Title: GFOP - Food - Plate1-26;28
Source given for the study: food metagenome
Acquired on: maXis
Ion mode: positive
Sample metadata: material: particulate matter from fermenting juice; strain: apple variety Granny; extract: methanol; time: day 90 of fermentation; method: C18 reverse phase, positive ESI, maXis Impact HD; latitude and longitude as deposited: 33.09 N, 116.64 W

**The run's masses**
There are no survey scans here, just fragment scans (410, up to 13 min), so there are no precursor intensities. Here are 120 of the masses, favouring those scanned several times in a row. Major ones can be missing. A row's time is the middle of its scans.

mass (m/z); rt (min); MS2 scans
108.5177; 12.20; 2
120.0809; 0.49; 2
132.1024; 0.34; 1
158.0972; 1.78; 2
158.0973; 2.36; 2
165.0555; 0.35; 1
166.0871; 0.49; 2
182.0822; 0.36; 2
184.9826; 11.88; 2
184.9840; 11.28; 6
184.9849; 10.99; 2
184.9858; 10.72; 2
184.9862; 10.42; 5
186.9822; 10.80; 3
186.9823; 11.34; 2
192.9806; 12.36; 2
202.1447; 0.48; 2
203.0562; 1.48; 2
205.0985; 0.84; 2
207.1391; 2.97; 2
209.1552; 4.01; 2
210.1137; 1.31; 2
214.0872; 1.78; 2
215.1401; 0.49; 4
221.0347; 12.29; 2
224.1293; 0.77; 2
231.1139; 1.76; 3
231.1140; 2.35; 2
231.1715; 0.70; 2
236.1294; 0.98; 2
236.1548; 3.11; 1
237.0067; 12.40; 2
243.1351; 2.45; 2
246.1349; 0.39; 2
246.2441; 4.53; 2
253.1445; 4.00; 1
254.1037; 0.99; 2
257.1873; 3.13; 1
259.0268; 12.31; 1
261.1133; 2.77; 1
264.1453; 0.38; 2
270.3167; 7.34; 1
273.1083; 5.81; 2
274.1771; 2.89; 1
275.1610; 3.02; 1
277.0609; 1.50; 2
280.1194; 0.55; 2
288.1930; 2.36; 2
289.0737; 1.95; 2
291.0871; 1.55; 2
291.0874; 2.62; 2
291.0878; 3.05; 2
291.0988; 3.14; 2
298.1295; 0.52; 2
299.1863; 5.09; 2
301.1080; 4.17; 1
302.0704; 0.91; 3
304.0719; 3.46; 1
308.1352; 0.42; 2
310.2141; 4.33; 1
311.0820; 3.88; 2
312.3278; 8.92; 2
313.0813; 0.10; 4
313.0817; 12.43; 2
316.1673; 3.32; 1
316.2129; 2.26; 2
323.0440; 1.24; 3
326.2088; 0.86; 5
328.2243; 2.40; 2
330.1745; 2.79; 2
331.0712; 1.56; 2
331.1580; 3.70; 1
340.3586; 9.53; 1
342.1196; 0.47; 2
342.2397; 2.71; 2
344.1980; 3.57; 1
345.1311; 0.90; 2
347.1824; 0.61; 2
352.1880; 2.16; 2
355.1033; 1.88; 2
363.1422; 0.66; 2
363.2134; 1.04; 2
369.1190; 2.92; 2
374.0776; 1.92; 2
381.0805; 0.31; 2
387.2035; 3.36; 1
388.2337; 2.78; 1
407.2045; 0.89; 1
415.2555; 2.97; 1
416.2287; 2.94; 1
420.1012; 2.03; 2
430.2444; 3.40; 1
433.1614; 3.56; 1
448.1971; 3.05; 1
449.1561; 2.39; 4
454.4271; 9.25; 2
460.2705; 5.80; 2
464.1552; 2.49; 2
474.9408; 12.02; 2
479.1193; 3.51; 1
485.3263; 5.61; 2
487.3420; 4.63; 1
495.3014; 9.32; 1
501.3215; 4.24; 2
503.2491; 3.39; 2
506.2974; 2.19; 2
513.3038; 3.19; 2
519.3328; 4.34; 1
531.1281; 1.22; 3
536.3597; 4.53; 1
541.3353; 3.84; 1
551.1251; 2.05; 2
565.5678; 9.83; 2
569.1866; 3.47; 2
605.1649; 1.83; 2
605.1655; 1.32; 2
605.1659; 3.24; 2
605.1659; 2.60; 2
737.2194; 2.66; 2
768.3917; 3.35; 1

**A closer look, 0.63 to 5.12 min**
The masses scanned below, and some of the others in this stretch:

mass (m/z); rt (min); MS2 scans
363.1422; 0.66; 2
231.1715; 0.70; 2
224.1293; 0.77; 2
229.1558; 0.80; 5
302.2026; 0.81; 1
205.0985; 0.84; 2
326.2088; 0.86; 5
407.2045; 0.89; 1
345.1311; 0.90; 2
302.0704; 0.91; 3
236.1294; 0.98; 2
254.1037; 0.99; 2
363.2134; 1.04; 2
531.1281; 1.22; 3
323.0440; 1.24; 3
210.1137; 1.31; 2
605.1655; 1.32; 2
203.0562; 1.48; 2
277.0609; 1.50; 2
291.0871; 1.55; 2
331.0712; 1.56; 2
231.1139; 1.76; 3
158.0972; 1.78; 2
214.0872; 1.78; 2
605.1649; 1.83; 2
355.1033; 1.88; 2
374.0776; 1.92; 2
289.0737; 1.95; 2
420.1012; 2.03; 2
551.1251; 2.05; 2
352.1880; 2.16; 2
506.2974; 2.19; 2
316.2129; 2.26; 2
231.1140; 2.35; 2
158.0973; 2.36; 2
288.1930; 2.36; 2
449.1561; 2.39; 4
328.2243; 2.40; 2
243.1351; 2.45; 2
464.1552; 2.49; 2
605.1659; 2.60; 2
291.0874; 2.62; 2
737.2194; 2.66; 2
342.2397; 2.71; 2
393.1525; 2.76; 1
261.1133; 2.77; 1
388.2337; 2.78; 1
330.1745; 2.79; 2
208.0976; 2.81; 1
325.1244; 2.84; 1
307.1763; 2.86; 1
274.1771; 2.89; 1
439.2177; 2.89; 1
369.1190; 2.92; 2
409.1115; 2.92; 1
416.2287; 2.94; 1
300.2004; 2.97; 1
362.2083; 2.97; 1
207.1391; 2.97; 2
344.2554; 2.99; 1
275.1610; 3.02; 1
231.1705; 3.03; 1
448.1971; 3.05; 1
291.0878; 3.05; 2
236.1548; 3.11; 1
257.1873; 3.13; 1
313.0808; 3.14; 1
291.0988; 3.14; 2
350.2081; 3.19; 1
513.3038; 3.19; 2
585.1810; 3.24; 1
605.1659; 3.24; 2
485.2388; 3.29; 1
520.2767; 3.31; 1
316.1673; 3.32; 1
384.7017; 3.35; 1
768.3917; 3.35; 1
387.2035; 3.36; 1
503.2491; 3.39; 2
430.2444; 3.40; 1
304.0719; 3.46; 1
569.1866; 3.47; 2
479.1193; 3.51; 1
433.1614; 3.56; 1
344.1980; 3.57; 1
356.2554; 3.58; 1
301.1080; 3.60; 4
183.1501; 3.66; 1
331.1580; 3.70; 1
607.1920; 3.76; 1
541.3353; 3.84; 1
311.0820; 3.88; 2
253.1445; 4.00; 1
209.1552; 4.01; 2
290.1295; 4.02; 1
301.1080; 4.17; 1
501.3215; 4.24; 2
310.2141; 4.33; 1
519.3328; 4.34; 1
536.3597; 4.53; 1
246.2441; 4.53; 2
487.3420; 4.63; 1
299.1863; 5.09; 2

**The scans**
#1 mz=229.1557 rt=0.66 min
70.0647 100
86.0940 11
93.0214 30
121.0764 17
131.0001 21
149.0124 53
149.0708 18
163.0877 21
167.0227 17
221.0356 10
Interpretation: Ion C11H21N2O3+, likely [M+H]+ of C11H20N2O3; structure open. Likely class: Carboxylic acids and derivatives.
Annotated peaks:
  m/z 163.0877 C9H11N2O+
  m/z 149.0708 C8H9N2O+
  m/z 121.0764 C7H9N2+
  m/z 93.0214 C5H3NO+•
  m/z 70.0647 C4H8N+

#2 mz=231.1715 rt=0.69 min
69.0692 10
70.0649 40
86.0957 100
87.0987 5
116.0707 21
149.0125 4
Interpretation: [M+H]+ of C11H22N2O3; a weak lead is H-Ile-Val-OH, CCC(C)C(N)C(=O)NC(C(=O)O)C(C)C or something close to it. Likely class: Carboxylic acids and derivatives.
Candidates for C11H22N2O3 [M+H]+, with the chance of each:
  H-Ile-Val-OH, CCC(C)C(N)C(=O)NC(C(=O)O)C(C)C: 11%
  Leucylvaline, CC(C)CC(N)C(=O)NC(C(=O)O)C(C)C: 9%
  not listed: 80%
Annotated peaks:
  m/z 116.0707 C5H10NO2+
  m/z 86.0957 C5H12N+
  m/z 70.0649 C4H8N+
  m/z 69.0692 C5H9+

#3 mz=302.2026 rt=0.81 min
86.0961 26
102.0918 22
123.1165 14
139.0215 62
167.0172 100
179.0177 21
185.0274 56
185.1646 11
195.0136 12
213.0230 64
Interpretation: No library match. No formula scored well. Fragments with one fitting formula: 102.0918 C5H12NO+, 86.0961 C5H12N+.

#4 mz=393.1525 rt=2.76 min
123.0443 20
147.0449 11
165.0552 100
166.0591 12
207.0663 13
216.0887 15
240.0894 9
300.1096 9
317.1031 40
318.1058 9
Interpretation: [M+H]+ of C16H20N6O6; best candidate, uncertain: COC(=O)NC(C(=O)OC)C(O)Cc1c(C)nc2n(C)c3nc[nH]c3c(=O)n12. A better scan would help confirm this.
Candidates for C16H20N6O6 [M+H]+, with the chance of each:
  COC(=O)NC(C(=O)OC)C(O)Cc1c(C)nc2n(C)c3nc[nH]c3c(=O)n12: 58%
  not listed: 42%
Annotated peaks:
  m/z 317.1031 C15H15N3O5+•
  m/z 300.1096 C14H14N5O3+ (C2H7NO3 lost)
  m/z 240.0894 C12H10N5O+
  m/z 216.0887 C10H10N5O+
  m/z 165.0552 C9H9O3+
  m/z 147.0449 C9H7O2+
  m/z 123.0443 C7H7O2+

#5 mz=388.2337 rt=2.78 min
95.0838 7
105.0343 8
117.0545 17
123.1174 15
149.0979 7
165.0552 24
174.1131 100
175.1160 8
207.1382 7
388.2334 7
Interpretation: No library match. No formula scored well. Fragments with one fitting formula: 123.1174 C9H15+, 117.0545 C5H9O3+.

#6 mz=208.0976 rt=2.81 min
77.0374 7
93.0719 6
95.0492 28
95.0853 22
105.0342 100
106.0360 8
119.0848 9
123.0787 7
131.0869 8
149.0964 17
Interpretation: Ion formula probably C11H14NO3+. The call may need more than this one scan.
Annotated peaks:
  m/z 149.0964 C10H13O+ (CHNO2 lost)
  m/z 105.0342 C7H5O+
  m/z 95.0853 C7H11+
  m/z 95.0492 C6H7O+

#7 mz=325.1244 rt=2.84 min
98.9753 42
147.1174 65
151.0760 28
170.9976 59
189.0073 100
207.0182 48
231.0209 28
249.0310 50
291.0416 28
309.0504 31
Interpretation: Likely metal adduct ion.

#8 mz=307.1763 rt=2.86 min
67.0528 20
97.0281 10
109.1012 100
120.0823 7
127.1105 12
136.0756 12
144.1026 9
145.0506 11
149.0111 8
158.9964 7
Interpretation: The ion is C14H27O7+. A better scan would help confirm this.
Annotated peaks:
  m/z 145.0506 C6H9O4+
  m/z 109.1012 C8H13+
  m/z 97.0281 C5H5O2+

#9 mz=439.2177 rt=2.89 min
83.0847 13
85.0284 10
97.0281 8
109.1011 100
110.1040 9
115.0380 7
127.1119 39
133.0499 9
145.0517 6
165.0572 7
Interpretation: Ion C19H35O11+, likely [M+H]+ of C19H34O11; structure open. Likely class: Fatty Acyls.
Annotated peaks:
  m/z 133.0499 C5H9O4+
  m/z 127.1119 C8H15O+
  m/z 109.1011 C8H13+
  m/z 97.0281 C5H5O2+
  m/z 85.0284 C4H5O2+
  m/z 83.0847 C6H11+

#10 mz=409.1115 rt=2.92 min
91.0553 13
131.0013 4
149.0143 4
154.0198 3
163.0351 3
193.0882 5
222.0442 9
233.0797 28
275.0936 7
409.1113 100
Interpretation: Ion C17H22NaO10+, likely [M+Na]+ of C17H22O10; structure open.
Annotated peaks:
  m/z 409.1113 C17H22NaO10+ (precursor)
  m/z 275.0936 C15H15O5+
  m/z 233.0797 C11H14NaO4+
  m/z 91.0553 C7H7+

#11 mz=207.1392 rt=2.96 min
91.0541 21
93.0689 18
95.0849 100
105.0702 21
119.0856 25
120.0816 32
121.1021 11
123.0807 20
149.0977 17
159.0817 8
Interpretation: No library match. No formula scored well. Fragments with one fitting formula: 121.1021 C9H13+, 119.0856 C9H11+, 105.0702 C8H9+, 95.0849 C7H11+, 91.0541 C7H7+.

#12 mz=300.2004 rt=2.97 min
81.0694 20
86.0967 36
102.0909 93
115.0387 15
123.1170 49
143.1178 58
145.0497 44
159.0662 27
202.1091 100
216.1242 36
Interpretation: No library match. No formula scored well. Fragments with one fitting formula: 123.1170 C9H15+, 86.0967 C5H12N+, 81.0694 C6H9+.

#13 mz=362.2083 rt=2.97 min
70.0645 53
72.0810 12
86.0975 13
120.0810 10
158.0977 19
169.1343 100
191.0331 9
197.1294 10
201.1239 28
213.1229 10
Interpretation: [M+H]+ of C19H27N3O4; a weak lead is Pro-Val-Phe, CC(C)C(NC(=O)C1CCCN1)C(=O)NC(Cc1ccccc1)C(=O)O or something close to it.
Annotated peaks:
  m/z 213.1229 C10H17N2O3+
  m/z 201.1239 C9H17N2O3+
  m/z 197.1294 C10H17N2O2+
  m/z 169.1343 C9H17N2O+
  m/z 158.0977 C11H12N+
  m/z 120.0810 C8H10N+
  m/z 86.0975 C5H12N+
  m/z 72.0810 C4H10N+
  m/z 70.0645 C4H8N+

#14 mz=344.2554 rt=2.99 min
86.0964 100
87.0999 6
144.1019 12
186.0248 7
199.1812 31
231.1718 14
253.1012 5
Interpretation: Ion C17H34N3O4+, likely [M+H]+ of C17H33N3O4; structure open.
Candidates for C17H33N3O4 [M+H]+, with the chance of each:
  Ile-Ile-Val, CCC(C)C(N)C(=O)NC(C(=O)NC(C(=O)O)C(C)C)C(C)CC: 18%
  Leu-Ile-Val, CCC(C)C(NC(=O)C(N)CC(C)C)C(=O)NC(C(=O)O)C(C)C: 7%
  Ile-Leu-Val, CCC(C)C(N)C(=O)NC(CC(C)C)C(=O)NC(C(=O)O)C(C)C: 7%
  Leu-Leu-Val, CC(C)CC(N)C(=O)NC(CC(C)C)C(=O)NC(C(=O)O)C(C)C: 5%
  not listed: 63%
Annotated peaks:
  m/z 231.1718 C11H23N2O3+
  m/z 199.1812 C11H23N2O+
  m/z 144.1019 C7H14NO2+
  m/z 86.0964 C5H12N+

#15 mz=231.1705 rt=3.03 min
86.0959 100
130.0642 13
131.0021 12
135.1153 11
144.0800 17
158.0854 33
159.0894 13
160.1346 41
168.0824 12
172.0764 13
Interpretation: Ion formula probably C11H23N2O3+. A better scan would help confirm this.

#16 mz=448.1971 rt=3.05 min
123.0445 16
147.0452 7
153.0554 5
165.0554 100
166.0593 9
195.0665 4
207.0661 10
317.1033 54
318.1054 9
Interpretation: Ion formula probably C23H30NO8+.
Annotated peaks:
  m/z 317.1033 C17H17O6+
  m/z 207.0661 C11H11O4+
  m/z 195.0665 C10H11O4+
  m/z 165.0554 C9H9O3+
  m/z 153.0554 C8H9O3+
  m/z 147.0452 C9H7O2+
  m/z 123.0445 C7H7O2+

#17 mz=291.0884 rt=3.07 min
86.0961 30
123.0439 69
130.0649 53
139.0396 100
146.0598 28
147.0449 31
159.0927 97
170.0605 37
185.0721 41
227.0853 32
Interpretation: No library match. No formula scored well. Fragments with one fitting formula: 139.0396 C7H7O3+, 130.0649 C9H8N+, 86.0961 C5H12N+.

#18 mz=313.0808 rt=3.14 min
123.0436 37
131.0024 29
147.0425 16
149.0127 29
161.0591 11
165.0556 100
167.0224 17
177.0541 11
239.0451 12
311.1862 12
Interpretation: Ion formula probably C14H14N2NaO5+. Another ion of the same compound would help confirm this.
Annotated peaks:
  m/z 239.0451 C13H7N2O3+
  m/z 177.0541 C10H9O3+
  m/z 165.0556 C9H9O3+
  m/z 161.0591 C10H9O2+
  m/z 147.0425 C7H8NaO2+
  m/z 123.0436 C7H7O2+

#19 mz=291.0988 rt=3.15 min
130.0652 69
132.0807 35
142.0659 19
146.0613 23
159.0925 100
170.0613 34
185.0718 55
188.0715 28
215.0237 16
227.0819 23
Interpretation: [M+H]+ of C14H14N2O5; best candidate, uncertain: Malonyltryptophan, O=C(O)CC(=O)NC(Cc1c[nH]c2ccccc12)C(=O)O.
Candidates for C14H14N2O5 [M+H]+, with the chance of each:
  Malonyltryptophan, O=C(O)CC(=O)NC(Cc1c[nH]c2ccccc12)C(=O)O: 65%
  not listed: 35%
Annotated peaks:
  m/z 227.0819 C13H11N2O2+ (CH2O2 + H2O lost)
  m/z 188.0715 C11H10NO2+
  m/z 185.0718 C11H9N2O+
  m/z 170.0613 C11H8NO+
  m/z 159.0925 C10H11N2+
  m/z 146.0613 C9H8NO+
  m/z 142.0659 C10H8N+
  m/z 132.0807 C9H10N+
  m/z 130.0652 C9H8N+

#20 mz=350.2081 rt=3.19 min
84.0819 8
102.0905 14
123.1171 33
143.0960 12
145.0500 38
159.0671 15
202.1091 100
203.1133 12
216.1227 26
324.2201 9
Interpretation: Ion C18H28N3O4+, likely [M+H]+ of C18H27N3O4; structure open. A better scan would help confirm this.
Annotated peaks:
  m/z 216.1227 C10H18NO4+
  m/z 202.1091 C9H16NO4+
  m/z 145.0500 C6H9O4+
  m/z 123.1171 C9H15+
  m/z 84.0819 C5H10N+

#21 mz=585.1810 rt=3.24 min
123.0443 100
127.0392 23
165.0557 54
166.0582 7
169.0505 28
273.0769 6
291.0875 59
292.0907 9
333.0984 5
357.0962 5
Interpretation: [M+H]+ of C26H32O15; a weak lead is 3-hydroxyphloretin 2'-O-xylosylglucoside, O=C(CCc1ccc(O)c(O)c1)c1c(O)cc(O)cc1OC1OC(COC2OCC(O)C(O)C2O)C(O)C(O)C1O or something close to it. Likely class: Flavonoids.
Annotated peaks:
  m/z 357.0962 C19H17O7+
  m/z 333.0984 C17H17O7+
  m/z 291.0875 C15H15O6+
  m/z 273.0769 C15H13O5+
  m/z 169.0505 C8H9O4+
  m/z 165.0557 C9H9O3+
  m/z 127.0392 C6H7O3+
  m/z 123.0443 C7H7O2+

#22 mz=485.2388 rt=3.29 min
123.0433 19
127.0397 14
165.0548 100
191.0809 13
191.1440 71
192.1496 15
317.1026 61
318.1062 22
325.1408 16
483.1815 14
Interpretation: The ion is C24H37O10+. A better scan would help confirm this.
Annotated peaks:
  m/z 191.1440 C13H19O+
  m/z 165.0548 C9H9O3+
  m/z 127.0397 C6H7O3+

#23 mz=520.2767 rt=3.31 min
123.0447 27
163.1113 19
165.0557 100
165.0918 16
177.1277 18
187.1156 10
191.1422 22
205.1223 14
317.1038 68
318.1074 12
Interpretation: Ion formula probably C24H42NO11+. Another ion of the same compound would help confirm this.
Annotated peaks:
  m/z 205.1223 C13H17O2+
  m/z 177.1277 C12H17O+
  m/z 165.0918 C10H13O2+
  m/z 165.0557 C9H9O3+
  m/z 163.1113 C11H15O+
  m/z 123.0447 C7H7O2+

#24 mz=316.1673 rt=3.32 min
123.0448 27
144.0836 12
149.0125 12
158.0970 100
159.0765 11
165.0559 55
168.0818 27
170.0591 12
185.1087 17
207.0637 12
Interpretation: Ion C17H22N3O3+, likely [M+H]+ of C17H21N3O3; structure open.
Annotated peaks:
  m/z 207.0637 C9H9N3O3+•
  m/z 185.1087 C12H13N2+
  m/z 168.0818 C12H10N+
  m/z 165.0559 C9H9O3+
  m/z 159.0765 C6H11N2O3+
  m/z 158.0970 C11H12N+
  m/z 123.0448 C7H7O2+

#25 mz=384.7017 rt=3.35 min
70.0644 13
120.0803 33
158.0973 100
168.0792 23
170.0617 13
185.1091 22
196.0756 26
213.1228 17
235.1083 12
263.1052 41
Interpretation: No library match. No formula scored well. Fragments with one fitting formula: 158.0973 C11H12N+, 120.0803 C8H10N+, 70.0644 C4H8N+.

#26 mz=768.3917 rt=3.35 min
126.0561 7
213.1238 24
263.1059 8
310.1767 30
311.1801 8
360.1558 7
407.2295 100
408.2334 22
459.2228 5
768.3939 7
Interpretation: Ion C38H54N7O10+, likely [M+H]+ of C38H53N7O10; structure open.
Annotated peaks:
  m/z 768.3939 C38H54N7O10+ (precursor)
  m/z 213.1238 C10H17N2O3+
  m/z 126.0561 C6H8NO2+

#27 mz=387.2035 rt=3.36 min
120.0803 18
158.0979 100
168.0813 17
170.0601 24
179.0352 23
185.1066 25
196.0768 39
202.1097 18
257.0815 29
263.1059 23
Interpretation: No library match. No formula scored well. Fragments with one fitting formula: 120.0803 C8H10N+.

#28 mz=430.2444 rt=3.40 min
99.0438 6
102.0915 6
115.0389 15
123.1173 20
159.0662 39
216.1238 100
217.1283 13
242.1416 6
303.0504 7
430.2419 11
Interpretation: [M+H]+ of C21H35NO8, probably COC(=O)CCC(=O)OCCN1C(C)(C)CC(OC(=O)CCC(=O)OC)CC1(C)C. Likely class: Carboxylic acids and derivatives.
Candidates for C21H35NO8 [M+H]+, with the chance of each:
  COC(=O)CCC(=O)OCCN1C(C)(C)CC(OC(=O)CCC(=O)OC)CC1(C)C: 78%
  not listed: 22%
Annotated peaks:
  m/z 430.2419 C21H36NO8+ (precursor)
  m/z 216.1238 C10H18NO4+
  m/z 159.0662 C7H11O4+ (*CCOC(=O)CCC(=O)OC)
  m/z 123.1173 C9H15+
  m/z 115.0389 C5H7O3+ (*C(=O)CCC(=O)OC)
  m/z 102.0915 C5H12NO+
  m/z 99.0438 C5H7O2+

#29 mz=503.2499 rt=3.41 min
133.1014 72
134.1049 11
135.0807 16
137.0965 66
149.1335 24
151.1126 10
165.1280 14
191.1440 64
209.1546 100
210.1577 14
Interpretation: [M+H]+ of C24H38O11; a weak lead is CC1=C(C=CC(C)OC2OC(COC3OCC(O)C(O)C3O)C(O)C(O)C2O)C(C)(C)CC(=O)C1 or something close to it. Likely class: Fatty Acyls.
Candidates for C24H38O11 [M+H]+, with the chance of each:
  CC1=C(C=CC(C)OC2OC(COC3OCC(O)C(O)C3O)C(O)C(O)C2O)C(C)(C)CC(=O)C1: 25%
  CC1=CC(=O)CC(C)(C)C1C=CC(C)OC1OC(COC2OC(CO)C(O)C2O)C(O)C(O)C1O: 7%
  CC1=C(C=CC(C)OC2OC(CO)C(O)C(O)C2OC2OCC(O)(CO)C2O)C(C)(C)CC(=O)C1: 5%
  3-Oxo-alpha-ionol 9-[apiosyl-(1->6)-glucoside], CC1=CC(=O)CC(C)(C)C1C=CC(C)OC1OC(COC2OCC(O)(CO)C2O)C(O)C(O)C1O: 3%
  not listed: 60%
Annotated peaks:
  m/z 209.1546 C13H21O2+
  m/z 191.1440 C13H19O+
  m/z 165.1280 C11H17O+
  m/z 151.1126 C10H15O+
  m/z 149.1335 C11H17+
  m/z 137.0965 C9H13O+
  m/z 135.0807 C9H11O+
  m/z 133.1014 C10H13+

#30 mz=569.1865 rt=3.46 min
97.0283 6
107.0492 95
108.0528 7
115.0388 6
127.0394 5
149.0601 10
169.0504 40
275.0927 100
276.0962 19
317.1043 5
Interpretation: Ion C26H33O14+, likely [M+H]+ of C26H32O14; structure open. Likely class: Flavonoids.
Annotated peaks:
  m/z 317.1043 C17H17O6+
  m/z 275.0927 C15H15O5+
  m/z 169.0504 C8H9O4+
  m/z 149.0601 C9H9O2+
  m/z 127.0394 C6H7O3+
  m/z 115.0388 C5H7O3+
  m/z 107.0492 C7H7O+
  m/z 97.0283 C5H5O2+

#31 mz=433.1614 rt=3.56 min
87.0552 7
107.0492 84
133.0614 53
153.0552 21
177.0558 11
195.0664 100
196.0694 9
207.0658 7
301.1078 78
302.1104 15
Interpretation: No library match. Formula candidates: C21H25N2O8+, score 0.15. Fragments with one fitting formula: 153.0552 C8H9O3+, 87.0552 C3H7N2O+.

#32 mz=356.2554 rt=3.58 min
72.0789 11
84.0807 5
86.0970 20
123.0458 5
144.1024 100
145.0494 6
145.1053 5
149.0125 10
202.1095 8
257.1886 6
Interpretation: Ion C18H34N3O4+, likely [M+H]+ of C18H33N3O4; structure open. Likely class: Carboxylic acids and derivatives.
Annotated peaks:
  m/z 145.0494 C6H9O4+
  m/z 144.1024 C7H14NO2+
  m/z 86.0970 C5H12N+
  m/z 84.0807 C5H10N+

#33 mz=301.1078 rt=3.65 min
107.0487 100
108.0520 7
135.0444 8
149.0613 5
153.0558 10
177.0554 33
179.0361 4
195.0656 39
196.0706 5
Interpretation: Ion C17H17O5+, likely [M+H]+ of C17H16O5; structure open.
Annotated peaks:
  m/z 195.0656 C10H11O4+
  m/z 177.0554 C10H9O3+
  m/z 153.0558 C8H9O3+
  m/z 135.0444 C8H7O2+
  m/z 107.0487 C7H7O+

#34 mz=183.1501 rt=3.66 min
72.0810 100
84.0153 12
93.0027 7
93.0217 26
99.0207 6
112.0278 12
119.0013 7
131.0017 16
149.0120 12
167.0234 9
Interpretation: Ion formula probably C10H19N2O+.
Annotated peaks:
  m/z 72.0810 C4H10N+

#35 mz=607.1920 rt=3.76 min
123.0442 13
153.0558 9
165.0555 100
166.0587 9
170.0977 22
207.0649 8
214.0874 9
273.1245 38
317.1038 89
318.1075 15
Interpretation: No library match. No formula scored well. Fragments with one fitting formula: 170.0977 C12H12N+, 153.0558 C8H9O3+.

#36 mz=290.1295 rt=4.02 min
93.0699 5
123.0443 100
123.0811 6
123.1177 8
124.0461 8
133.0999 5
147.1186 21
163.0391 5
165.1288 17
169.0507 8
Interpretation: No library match. No formula scored well. Fragments with one fitting formula: 123.1177 C9H15+, 123.0811 C8H11O+.

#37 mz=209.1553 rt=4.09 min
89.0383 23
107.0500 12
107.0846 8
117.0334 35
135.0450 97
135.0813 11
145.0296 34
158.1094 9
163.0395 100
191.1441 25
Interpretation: Ion C13H21O2+, likely [M+H]+ of C13H20O2; structure open. Much of the strong signal is not assigned to this ion.

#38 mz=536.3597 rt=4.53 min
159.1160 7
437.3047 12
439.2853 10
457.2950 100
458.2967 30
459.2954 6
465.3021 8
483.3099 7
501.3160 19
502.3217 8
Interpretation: Ion formula probably C30H50NO7+.
Annotated peaks:
  m/z 483.3099 C30H43O5+ (2 H2O + NH3 lost)
  m/z 465.3021 C30H41O4+
  m/z 457.2950 C28H41O5+
  m/z 439.2853 C28H39O4+
  m/z 437.3047 C29H41O3+

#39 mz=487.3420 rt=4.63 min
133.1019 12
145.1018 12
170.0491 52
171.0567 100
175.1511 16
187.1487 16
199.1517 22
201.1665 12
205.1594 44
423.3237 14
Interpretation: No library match. No formula scored well. Neutral losses: CH2O2 + H2O to 423.3237. Fragments with one fitting formula: 145.1018 C11H13+, 133.1019 C10H13+.

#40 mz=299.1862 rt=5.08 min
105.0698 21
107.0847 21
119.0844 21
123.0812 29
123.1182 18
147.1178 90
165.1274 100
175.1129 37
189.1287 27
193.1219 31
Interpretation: Ion C16H27O5+, likely [M+H]+ of C16H26O5; structure open.
Annotated peaks:
  m/z 193.1219 C12H17O2+
  m/z 189.1287 C13H17O+
  m/z 165.1274 C11H17O+
  m/z 147.1178 C11H15+
  m/z 123.0812 C8H11O+
  m/z 105.0698 C8H9+

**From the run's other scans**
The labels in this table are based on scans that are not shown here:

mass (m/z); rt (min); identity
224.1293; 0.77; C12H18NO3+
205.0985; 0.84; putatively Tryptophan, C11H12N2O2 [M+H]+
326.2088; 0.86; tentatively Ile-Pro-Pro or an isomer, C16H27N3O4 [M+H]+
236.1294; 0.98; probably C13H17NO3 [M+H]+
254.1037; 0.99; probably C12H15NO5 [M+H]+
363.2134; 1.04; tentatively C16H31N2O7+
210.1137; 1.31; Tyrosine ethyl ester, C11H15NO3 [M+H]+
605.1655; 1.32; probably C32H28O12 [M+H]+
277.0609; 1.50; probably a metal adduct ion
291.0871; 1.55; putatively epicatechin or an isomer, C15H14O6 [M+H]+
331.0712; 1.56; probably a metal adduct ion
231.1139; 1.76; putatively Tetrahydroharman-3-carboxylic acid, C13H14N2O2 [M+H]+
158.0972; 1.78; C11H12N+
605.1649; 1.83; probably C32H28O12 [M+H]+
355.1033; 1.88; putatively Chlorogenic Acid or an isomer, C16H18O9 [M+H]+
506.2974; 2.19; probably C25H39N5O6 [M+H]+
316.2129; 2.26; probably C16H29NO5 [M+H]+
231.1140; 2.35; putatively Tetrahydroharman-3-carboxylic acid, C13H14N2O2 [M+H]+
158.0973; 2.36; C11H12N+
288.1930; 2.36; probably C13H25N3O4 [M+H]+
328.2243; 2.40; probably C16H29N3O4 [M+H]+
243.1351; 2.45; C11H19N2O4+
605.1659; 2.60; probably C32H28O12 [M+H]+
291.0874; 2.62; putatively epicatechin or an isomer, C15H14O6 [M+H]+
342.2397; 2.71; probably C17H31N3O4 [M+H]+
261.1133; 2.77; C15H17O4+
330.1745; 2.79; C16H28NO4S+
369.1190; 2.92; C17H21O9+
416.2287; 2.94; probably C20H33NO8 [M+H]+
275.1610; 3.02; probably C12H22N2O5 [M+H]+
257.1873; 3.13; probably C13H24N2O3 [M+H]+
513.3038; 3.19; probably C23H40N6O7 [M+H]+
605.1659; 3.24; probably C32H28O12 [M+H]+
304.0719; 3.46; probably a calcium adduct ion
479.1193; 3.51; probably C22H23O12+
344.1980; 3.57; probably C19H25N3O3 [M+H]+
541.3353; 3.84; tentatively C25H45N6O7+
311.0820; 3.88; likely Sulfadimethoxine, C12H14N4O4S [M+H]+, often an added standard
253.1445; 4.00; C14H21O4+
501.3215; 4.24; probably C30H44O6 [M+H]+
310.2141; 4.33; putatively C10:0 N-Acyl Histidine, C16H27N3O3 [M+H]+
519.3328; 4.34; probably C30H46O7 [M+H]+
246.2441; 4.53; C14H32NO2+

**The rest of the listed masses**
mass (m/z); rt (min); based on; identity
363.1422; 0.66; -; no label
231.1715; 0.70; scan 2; tentatively H-Ile-Val-OH or an isomer, C11H22N2O3 [M+H]+
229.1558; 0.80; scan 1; probably C11H20N2O3 [M+H]+
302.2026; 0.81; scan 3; no label
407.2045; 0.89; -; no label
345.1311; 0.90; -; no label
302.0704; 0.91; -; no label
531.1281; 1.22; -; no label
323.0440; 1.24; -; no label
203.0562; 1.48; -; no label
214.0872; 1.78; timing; probably [M+H-NH3]+ of the molecule that gives 231.1139 (putatively Tetrahydroharman-3-carboxylic acid)
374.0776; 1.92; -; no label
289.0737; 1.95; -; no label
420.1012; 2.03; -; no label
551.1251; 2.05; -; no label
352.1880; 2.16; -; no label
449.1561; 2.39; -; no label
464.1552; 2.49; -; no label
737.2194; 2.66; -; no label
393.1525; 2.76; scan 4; tentatively COC(=O)NC(C(=O)OC)C(O)Cc1c(C)nc2n(C)c3nc[nH]c3c(=O)n12, C16H20N6O6 [M+H]+
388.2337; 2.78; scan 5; no label
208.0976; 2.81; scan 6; tentatively C11H14NO3+
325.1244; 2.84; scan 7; probably a metal adduct ion
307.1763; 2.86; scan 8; probably C14H27O7+
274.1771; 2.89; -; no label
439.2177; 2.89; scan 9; probably C19H34O11 [M+H]+
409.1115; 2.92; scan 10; probably C17H22O10 [M+Na]+
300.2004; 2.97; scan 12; no label
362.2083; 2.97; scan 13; tentatively Pro-Val-Phe or an isomer, C19H27N3O4 [M+H]+
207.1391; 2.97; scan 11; no label
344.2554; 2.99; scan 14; probably C17H33N3O4 [M+H]+
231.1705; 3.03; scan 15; tentatively C11H23N2O3+
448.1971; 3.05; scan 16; tentatively C23H30NO8+
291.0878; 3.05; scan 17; no label
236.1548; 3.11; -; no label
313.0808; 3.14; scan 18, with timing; probably [M+Na]+ of the molecule that gives 291.0988 (tentatively Malonyltryptophan)
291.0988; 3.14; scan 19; tentatively Malonyltryptophan, C14H14N2O5 [M+H]+
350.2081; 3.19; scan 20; probably C18H27N3O4 [M+H]+
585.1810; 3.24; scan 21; tentatively 3-hydroxyphloretin 2'-O-xylosylglucoside or an isomer, C26H32O15 [M+H]+
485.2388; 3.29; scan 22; probably C24H37O10+
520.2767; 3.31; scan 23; tentatively C24H42NO11+
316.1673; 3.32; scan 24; probably C17H21N3O3 [M+H]+
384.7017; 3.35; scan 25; no label
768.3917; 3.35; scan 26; probably C38H53N7O10 [M+H]+
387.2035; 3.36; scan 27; no label
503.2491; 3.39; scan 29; tentatively CC1=C(C=CC(C)OC2OC(COC3OCC(O)C(O)C3O)C(O)C(O)C2O)C(C)(C)CC(=O)C1 or an isomer, C24H38O11 [M+H]+
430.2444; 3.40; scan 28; likely COC(=O)CCC(=O)OCCN1C(C)(C)CC(OC(=O)CCC(=O)OC)CC1(C)C, C21H35NO8 [M+H]+, usually a lab contaminant
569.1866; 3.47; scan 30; probably C26H32O14 [M+H]+
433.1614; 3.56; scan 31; no label
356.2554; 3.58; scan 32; probably C18H33N3O4 [M+H]+
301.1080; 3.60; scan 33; probably C17H16O5 [M+H]+
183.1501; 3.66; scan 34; tentatively C10H19N2O+
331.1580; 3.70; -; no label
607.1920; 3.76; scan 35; no label
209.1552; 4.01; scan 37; probably C13H20O2 [M+H]+ (the spectrum may be mixed)
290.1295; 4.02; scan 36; no label
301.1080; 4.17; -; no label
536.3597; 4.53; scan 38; tentatively C30H50NO7+
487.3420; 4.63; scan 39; no label
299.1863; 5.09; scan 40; probably C16H26O5 [M+H]+

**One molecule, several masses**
- At 1.76 min, 2 masses probably come from one molecule, putatively Tetrahydroharman-3-carboxylic acid (C13H14N2O2): 231.1139 [M+H]+ and 214.0872 [M+H-NH3]+.
- At 3.14 min, 2 masses probably come from one molecule, tentatively Malonyltryptophan (C14H14N2O5): 291.0988 [M+H]+ and 313.0808 [M+Na]+.